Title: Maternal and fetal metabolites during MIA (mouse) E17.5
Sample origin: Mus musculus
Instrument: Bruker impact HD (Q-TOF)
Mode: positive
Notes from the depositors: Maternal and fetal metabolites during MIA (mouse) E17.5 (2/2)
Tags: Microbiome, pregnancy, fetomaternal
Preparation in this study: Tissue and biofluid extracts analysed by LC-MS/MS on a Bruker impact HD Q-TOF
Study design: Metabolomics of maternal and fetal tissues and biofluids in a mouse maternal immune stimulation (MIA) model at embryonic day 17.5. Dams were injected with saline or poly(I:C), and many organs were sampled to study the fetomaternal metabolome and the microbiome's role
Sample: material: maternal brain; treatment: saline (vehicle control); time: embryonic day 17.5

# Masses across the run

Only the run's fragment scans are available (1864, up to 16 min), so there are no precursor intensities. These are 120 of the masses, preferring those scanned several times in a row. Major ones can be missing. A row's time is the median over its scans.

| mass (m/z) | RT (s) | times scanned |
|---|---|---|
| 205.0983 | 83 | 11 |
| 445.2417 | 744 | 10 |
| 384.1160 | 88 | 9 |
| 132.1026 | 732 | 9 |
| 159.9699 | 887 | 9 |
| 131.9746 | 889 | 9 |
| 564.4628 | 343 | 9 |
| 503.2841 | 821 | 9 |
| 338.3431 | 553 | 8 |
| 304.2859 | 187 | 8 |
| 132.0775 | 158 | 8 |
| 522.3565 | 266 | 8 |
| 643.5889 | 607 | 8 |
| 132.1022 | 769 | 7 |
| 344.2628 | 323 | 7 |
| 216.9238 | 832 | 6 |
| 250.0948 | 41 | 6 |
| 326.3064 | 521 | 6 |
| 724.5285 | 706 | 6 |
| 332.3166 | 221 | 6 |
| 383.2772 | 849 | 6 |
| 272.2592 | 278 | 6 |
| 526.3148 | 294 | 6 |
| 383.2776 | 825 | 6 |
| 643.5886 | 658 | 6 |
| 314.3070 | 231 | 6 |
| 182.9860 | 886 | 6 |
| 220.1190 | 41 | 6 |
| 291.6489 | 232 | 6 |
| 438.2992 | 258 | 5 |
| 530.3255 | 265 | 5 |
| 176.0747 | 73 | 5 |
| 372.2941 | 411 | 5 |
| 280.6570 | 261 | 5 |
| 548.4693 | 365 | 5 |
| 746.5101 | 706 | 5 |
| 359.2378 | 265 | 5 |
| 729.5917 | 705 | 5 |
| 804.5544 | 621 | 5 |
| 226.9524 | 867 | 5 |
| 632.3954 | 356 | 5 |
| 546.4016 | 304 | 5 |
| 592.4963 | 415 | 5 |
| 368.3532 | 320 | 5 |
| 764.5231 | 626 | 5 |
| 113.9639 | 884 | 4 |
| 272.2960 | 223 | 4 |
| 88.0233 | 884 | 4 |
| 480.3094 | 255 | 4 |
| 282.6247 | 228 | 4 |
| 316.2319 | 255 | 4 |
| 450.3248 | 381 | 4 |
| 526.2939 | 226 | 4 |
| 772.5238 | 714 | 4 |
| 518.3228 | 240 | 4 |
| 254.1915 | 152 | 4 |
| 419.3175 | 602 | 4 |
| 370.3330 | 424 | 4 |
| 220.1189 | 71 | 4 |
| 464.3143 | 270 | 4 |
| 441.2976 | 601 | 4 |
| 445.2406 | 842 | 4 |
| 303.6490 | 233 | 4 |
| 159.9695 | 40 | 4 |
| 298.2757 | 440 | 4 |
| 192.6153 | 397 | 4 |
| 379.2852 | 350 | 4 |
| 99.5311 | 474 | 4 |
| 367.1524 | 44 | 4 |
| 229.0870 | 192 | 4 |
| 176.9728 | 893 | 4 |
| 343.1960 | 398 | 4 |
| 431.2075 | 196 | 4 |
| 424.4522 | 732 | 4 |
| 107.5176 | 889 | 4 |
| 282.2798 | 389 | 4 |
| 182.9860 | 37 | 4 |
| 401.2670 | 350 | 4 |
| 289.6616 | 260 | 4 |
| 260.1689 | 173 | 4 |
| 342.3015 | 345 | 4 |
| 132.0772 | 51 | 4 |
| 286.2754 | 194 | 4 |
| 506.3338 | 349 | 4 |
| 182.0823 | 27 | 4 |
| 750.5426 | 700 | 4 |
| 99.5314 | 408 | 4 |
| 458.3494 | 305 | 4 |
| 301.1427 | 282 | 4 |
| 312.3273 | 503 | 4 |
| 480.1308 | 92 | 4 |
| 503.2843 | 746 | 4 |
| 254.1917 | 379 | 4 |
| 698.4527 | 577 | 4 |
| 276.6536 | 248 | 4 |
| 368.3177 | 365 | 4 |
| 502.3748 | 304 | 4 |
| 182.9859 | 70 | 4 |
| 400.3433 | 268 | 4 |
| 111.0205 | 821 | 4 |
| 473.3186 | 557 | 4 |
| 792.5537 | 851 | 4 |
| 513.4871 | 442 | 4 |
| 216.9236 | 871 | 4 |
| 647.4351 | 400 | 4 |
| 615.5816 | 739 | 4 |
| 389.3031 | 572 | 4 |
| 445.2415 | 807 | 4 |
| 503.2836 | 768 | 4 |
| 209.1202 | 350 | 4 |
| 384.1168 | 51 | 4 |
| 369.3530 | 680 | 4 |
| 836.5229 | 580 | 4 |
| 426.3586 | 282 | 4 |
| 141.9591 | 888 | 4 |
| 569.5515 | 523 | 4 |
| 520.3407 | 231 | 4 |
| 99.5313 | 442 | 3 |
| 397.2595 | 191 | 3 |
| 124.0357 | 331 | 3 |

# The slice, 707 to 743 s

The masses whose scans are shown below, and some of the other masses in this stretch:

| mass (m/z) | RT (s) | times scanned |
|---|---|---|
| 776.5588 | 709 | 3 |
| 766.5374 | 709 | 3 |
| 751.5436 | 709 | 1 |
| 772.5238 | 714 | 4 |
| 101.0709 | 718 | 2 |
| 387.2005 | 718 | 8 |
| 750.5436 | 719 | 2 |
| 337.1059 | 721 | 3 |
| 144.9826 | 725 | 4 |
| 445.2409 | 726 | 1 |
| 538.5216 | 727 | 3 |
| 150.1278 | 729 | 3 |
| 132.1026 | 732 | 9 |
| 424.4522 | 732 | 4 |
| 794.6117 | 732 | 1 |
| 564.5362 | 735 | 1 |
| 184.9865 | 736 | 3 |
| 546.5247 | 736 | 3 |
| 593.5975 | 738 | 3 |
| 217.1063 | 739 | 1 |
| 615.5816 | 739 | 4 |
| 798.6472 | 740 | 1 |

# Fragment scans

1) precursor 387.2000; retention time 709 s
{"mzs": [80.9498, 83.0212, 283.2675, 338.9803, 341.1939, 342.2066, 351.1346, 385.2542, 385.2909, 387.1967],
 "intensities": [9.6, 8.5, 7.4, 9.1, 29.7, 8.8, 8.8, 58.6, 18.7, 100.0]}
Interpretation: Mass differences fit CH2O2 to 341.1939.

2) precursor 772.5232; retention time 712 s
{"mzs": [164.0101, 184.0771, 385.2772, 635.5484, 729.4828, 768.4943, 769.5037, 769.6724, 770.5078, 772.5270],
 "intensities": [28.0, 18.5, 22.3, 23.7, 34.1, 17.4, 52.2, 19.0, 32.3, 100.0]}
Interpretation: Best ion formula, uncertain: C43H76NNaO7P+. This ion alone may not settle the call.

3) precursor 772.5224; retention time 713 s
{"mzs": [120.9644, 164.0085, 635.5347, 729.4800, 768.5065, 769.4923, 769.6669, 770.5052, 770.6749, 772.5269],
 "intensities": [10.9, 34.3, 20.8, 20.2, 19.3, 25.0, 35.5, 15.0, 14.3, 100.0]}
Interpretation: No annotation.

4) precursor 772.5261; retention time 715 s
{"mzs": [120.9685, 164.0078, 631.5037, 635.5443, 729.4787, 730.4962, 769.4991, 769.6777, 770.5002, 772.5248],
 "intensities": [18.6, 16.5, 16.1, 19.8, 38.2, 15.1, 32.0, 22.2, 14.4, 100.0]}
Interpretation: Best ion formula, uncertain: C43H76NNaO7P+.

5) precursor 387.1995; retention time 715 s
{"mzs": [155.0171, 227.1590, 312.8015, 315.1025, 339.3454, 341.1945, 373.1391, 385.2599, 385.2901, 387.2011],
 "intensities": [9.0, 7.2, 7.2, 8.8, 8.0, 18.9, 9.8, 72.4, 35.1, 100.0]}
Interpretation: Mass differences fit CH2O2 to 341.1945.

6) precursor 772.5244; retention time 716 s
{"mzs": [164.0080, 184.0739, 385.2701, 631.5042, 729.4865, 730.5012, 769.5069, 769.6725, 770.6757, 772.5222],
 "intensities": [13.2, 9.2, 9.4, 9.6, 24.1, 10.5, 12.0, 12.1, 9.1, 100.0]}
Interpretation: Best ion formula, uncertain: C43H76NNaO7P+. This ion alone may not settle the call.

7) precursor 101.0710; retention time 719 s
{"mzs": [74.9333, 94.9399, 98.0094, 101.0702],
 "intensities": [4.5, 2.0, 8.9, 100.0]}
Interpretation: Ion C4H9N2O+, likely [M+H]+ of C4H8N2O; structure open.

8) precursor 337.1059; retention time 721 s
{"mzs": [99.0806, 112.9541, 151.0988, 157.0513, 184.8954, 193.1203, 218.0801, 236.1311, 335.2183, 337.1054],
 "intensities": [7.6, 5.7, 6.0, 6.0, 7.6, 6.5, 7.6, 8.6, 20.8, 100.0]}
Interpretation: Fragments with one fitting formula: 99.0806 C6H11O+.

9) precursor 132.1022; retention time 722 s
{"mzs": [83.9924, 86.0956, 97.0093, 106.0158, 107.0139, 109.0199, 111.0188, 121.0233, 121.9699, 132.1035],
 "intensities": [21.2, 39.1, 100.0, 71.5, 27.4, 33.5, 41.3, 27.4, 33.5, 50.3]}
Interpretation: The ion is C6H14NO2+. This scan alone may not settle the call. Some main peaks are unassigned, so the spectrum may be mixed.

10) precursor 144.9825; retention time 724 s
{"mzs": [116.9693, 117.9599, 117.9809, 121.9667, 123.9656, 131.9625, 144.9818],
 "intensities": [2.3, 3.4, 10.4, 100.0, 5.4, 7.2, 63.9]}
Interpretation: Reads as inorganic or metal-containing ion. (p = 0.80)

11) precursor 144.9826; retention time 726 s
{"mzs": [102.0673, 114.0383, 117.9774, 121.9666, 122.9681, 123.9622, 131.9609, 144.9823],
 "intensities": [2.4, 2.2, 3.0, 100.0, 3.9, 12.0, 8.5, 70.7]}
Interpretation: Reads as inorganic or metal-containing ion. (p = 0.80)

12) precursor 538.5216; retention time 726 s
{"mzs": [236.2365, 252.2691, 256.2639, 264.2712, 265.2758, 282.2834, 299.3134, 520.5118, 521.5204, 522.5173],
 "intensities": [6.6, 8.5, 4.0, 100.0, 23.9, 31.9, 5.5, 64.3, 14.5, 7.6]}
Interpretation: The ion is C34H68NO3+. This scan alone may not settle the call. Some main peaks are unassigned, so the spectrum may be mixed.

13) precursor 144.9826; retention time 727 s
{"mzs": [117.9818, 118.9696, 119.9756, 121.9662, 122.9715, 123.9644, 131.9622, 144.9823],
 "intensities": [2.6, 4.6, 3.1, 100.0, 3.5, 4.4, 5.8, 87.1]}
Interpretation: Reads as inorganic or metal-containing ion. (p = 0.80)

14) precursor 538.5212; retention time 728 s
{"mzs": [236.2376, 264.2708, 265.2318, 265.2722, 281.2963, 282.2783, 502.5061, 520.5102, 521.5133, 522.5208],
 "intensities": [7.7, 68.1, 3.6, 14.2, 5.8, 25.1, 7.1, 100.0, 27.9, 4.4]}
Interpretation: Fragments are those of a ceramide. Mass fits Cer 18:1;O2/16:0, C34H67NO3, as [M+H]+.
Peak assignments: 236.2376 C16H30N+; 282.2783 C18H36NO+; 520.5102 C34H66NO2+ (H2O lost)

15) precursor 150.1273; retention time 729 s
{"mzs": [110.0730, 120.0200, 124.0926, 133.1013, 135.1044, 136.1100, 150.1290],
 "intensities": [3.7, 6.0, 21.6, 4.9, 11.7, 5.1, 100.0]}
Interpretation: Best ion formula, uncertain: C10H16N+. This scan alone may not settle the call.

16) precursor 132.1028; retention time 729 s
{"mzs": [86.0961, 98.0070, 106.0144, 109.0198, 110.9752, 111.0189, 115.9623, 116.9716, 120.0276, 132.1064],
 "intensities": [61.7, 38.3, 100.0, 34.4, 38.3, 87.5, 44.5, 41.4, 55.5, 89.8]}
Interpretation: Mass differences fit CH2O2 to 86.0961. Fragments with one fitting formula: 86.0961 C5H12N+. Often a marker: 86.0961 (leucine or isoleucine immonium); isomers are possible.

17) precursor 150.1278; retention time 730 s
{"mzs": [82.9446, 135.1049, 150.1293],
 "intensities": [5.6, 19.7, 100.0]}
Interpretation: Best ion formula, uncertain: C10H16N+. This scan alone may not settle the call. (p = 0.81).
Peak assignments: 135.1049 C9H13N+•; 150.1293 C10H16N+ (precursor)

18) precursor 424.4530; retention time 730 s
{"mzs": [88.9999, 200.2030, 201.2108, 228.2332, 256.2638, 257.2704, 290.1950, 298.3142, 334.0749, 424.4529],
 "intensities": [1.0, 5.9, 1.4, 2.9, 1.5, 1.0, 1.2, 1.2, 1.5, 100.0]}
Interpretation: Best ion formula, uncertain: C28H58NO+. This scan alone may not settle the call.

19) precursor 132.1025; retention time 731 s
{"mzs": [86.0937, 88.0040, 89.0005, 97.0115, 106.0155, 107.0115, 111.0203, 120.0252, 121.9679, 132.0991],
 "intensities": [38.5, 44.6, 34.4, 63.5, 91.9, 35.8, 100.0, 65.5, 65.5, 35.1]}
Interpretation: The ion is C6H14NO2+. Some main peaks are unassigned, so the spectrum may be mixed.

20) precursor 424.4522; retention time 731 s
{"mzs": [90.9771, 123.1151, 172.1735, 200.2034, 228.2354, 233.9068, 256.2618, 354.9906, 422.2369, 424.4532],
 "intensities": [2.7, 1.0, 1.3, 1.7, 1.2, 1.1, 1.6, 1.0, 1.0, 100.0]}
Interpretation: Best ion formula, uncertain: C28H58NO+. This scan alone may not settle the call.

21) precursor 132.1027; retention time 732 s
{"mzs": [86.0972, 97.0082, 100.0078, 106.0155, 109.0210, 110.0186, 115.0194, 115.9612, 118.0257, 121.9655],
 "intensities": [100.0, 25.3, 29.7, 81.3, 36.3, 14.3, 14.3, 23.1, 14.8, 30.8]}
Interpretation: Ion C6H14NO2+, likely [M+H]+ of C6H13NO2; structure open. Some main peaks are unassigned, so the spectrum may be mixed.

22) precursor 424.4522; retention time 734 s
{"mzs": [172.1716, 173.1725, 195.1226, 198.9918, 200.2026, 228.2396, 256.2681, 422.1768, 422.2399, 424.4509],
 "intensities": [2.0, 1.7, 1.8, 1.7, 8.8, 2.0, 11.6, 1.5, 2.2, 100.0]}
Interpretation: Best ion formula, uncertain: C28H58NO+. This scan alone may not settle the call.

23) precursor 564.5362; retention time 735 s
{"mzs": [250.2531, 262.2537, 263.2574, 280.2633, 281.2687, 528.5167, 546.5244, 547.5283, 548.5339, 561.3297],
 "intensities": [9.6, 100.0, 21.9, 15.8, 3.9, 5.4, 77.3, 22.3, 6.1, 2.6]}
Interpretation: Ion C36H70NO3+, likely [M+H]+ of C36H69NO3; structure open. (p = 1.00). Class: Sphingolipids.
Peak assignments: 250.2531 C17H32N+; 262.2537 C18H32N+; 280.2633 C18H34NO+; 528.5167 C36H66NO+ (2 H2O lost); 546.5244 C36H68NO2+ (H2O lost)

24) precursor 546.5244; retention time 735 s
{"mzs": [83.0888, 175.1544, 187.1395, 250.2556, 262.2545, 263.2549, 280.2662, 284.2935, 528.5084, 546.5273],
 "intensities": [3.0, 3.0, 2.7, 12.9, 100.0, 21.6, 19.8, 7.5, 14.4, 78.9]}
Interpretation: Comes out with scan 23, and the two masses fit one molecule, C36H69NO3, as [M+H]+ there and [M+H-H2O]+ here. The ion is then C36H68NO2+.
Peak assignments: 262.2545 C18H32N+; 546.5273 C36H68NO2+ (precursor)

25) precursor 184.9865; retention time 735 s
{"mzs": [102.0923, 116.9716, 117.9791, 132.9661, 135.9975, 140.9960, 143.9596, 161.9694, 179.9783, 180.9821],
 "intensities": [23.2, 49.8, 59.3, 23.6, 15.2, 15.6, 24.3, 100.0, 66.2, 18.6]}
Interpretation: Reads as inorganic or metal-containing ion. (p = 0.80)

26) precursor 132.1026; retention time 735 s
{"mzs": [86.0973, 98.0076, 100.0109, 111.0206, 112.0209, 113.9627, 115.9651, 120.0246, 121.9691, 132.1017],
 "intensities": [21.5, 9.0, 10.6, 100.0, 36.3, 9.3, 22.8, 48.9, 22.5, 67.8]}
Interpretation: Ion C6H14NO2+, likely [M+H]+ of C6H13NO2; structure open. Some main peaks are unassigned, so the spectrum may be mixed.

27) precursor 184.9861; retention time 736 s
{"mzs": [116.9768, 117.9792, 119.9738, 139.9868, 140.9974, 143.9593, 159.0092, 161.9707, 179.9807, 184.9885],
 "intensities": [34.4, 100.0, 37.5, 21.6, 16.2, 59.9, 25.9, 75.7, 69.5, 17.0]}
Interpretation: Reads as inorganic or metal-containing ion. (p = 0.80)

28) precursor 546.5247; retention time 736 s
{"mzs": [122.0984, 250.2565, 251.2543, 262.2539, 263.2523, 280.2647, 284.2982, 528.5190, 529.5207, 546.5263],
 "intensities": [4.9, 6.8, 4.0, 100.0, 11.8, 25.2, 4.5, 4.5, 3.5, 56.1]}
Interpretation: Comes out with scan 23, and the two masses fit one molecule, C36H69NO3, as [M+H]+ there and [M+H-H2O]+ here. So this ion is probably C36H68NO2+.
Peak assignments: 262.2539 C18H32N+; 280.2647 C18H34NO+; 546.5263 C36H68NO2+ (precursor)

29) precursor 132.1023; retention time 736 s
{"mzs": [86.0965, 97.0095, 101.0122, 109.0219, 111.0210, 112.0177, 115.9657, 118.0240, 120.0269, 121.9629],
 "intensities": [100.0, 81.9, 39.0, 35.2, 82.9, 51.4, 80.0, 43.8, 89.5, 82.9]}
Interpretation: Mass differences fit CH2O2 to 86.0965. Fragments with one fitting formula: 86.0965 C5H12N+. Often a marker: 86.0965 (leucine or isoleucine immonium); isomers are possible.

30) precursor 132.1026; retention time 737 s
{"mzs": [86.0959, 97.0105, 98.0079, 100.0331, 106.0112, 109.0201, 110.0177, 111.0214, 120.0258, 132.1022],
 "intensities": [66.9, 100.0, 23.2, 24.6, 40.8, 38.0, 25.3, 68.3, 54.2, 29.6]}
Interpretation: Best ion formula, uncertain: C6H14NO2+. Some main peaks are unassigned, so the spectrum may be mixed.

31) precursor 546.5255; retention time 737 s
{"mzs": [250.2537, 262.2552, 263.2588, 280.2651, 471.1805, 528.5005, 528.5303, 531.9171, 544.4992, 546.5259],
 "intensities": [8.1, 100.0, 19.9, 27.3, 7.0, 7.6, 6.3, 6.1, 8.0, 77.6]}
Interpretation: Elutes with scan 23, and the two masses fit one molecule, C36H69NO3, as [M+H]+ there and [M+H-H2O]+ here. So this ion is probably C36H68NO2+.

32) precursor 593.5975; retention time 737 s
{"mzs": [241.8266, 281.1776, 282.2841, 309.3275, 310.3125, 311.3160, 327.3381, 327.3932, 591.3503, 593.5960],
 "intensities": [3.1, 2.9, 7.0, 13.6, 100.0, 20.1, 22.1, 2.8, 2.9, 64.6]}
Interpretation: Best ion formula, uncertain: C38H77N2O2+. This scan alone may not settle the call. (p = 0.65).
Peak assignments: 309.3275 C20H41N2+; 310.3125 C20H40NO+; 327.3381 C20H43N2O+; 593.5960 C38H77N2O2+ (precursor)
Candidates for C38H76N2O2 [M+H]+, with the chance of each: CCCCCCCCCCCCCCCCCC(=O)NCCNC(=O)CCCCCCCCCCCCCCCCC 0.21; CC(C)CCCCCCCCCCCCCCC(=O)NCCNC(=O)CCCCCCCCCCCCCCC(C)C 0.08; other 0.71

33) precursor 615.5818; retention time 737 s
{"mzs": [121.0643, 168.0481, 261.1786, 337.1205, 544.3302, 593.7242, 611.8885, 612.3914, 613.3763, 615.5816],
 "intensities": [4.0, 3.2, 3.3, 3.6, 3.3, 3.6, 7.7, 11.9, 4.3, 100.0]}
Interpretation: The ion is C38H76N2NaO2+. This ion alone may not settle the call.

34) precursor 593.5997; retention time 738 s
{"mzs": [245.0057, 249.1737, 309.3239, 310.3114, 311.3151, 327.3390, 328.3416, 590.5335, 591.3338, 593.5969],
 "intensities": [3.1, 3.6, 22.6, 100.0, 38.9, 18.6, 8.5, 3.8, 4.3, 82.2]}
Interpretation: Ion C38H77N2O2+, likely [M+H]+ of C38H76N2O2; structure open. This scan alone may not settle the call. (p = 0.70).
Peak assignments: 310.3114 C20H40NO+; 327.3390 C20H43N2O+; 593.5969 C38H77N2O2+ (precursor)
Candidates for C38H76N2O2 [M+H]+, with the chance of each: CCCCCCCCCCCCCCCCCC(=O)NCCNC(=O)CCCCCCCCCCCCCCCCC 0.28; CC(C)CCCCCCCCCCCCCCC(=O)NCCNC(=O)CCCCCCCCCCCCCCC(C)C 0.10; other 0.62

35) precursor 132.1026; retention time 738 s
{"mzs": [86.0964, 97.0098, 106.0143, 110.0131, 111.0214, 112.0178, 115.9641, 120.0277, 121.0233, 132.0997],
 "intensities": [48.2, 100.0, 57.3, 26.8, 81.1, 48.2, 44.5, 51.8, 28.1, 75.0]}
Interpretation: Mass differences fit CH2O2 to 86.0964. Fragments with one fitting formula: 86.0964 C5H12N+. Often a marker: 86.0964 (leucine or isoleucine immonium); isomers are possible.

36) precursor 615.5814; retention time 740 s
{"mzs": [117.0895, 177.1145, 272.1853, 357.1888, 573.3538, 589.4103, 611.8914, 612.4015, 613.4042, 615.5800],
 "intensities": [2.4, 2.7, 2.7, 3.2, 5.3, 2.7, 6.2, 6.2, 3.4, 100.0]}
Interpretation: Appears at about the same time as scan 34, and together they fit one molecule, C38H76N2O2, as [M+H]+ there and [M+Na]+ here. That would make the ion C38H76N2NaO2+.

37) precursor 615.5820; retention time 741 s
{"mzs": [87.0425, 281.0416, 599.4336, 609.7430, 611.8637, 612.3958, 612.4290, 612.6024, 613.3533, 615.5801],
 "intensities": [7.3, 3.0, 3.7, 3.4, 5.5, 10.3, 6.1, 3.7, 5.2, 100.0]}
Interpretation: Comes out with scan 34, and together they fit one molecule, C38H76N2O2, as [M+H]+ there and [M+Na]+ here. That would make the ion C38H76N2NaO2+.

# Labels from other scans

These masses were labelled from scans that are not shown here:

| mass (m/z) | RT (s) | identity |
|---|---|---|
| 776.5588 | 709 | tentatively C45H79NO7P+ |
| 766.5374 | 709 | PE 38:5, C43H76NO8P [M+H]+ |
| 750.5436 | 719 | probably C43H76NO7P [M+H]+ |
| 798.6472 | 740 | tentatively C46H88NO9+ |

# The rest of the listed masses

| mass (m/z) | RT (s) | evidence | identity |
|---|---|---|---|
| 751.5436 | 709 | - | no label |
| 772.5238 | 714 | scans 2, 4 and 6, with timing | probably [M+Na]+ of the molecule that gives 750.5436 (C43H76NO7P) |
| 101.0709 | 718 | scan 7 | probably C4H8N2O [M+H]+ |
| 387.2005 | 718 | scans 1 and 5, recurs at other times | no label (perhaps background, or a peak's tail) |
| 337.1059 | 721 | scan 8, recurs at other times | no label (perhaps background, or a peak's tail) |
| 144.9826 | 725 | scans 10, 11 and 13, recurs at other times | probably an inorganic or metal-containing ion (perhaps background, or a peak's tail) |
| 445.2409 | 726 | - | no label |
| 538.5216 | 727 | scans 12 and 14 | Cer 18:1;O2/16:0, C34H67NO3 [M+H]+ |
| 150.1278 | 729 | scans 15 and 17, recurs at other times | tentatively C10H16N+ (perhaps background, or a peak's tail) |
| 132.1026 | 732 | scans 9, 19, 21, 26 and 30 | probably C6H13NO2 [M+H]+ (the spectrum may be mixed) |
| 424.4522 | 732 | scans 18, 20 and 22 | tentatively C28H58NO+ |
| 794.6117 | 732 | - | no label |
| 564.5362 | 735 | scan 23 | probably C36H69NO3 [M+H]+ |
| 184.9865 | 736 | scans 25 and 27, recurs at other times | probably an inorganic or metal-containing ion (perhaps background, or a peak's tail) |
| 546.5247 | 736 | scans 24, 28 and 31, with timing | probably [M+H-H2O]+ of the molecule that gives 564.5362 (C36H69NO3) |
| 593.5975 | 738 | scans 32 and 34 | probably C38H76N2O2 [M+H]+ |
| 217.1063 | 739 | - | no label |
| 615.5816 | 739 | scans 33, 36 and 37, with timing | probably [M+Na]+ of the molecule that gives 593.5975 (C38H76N2O2) |

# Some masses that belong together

- At 719 s, 2 masses probably come from one molecule, C43H76NO7P: 750.5436 [M+H]+ and 772.5238 [M+Na]+.
- At 735 s, 2 masses probably come from one molecule, C36H69NO3: 564.5362 [M+H]+ and 546.5247 [M+H-H2O]+.
- At 738 s, 2 masses probably come from one molecule, C38H76N2O2: 593.5975 [M+H]+ and 615.5816 [M+Na]+.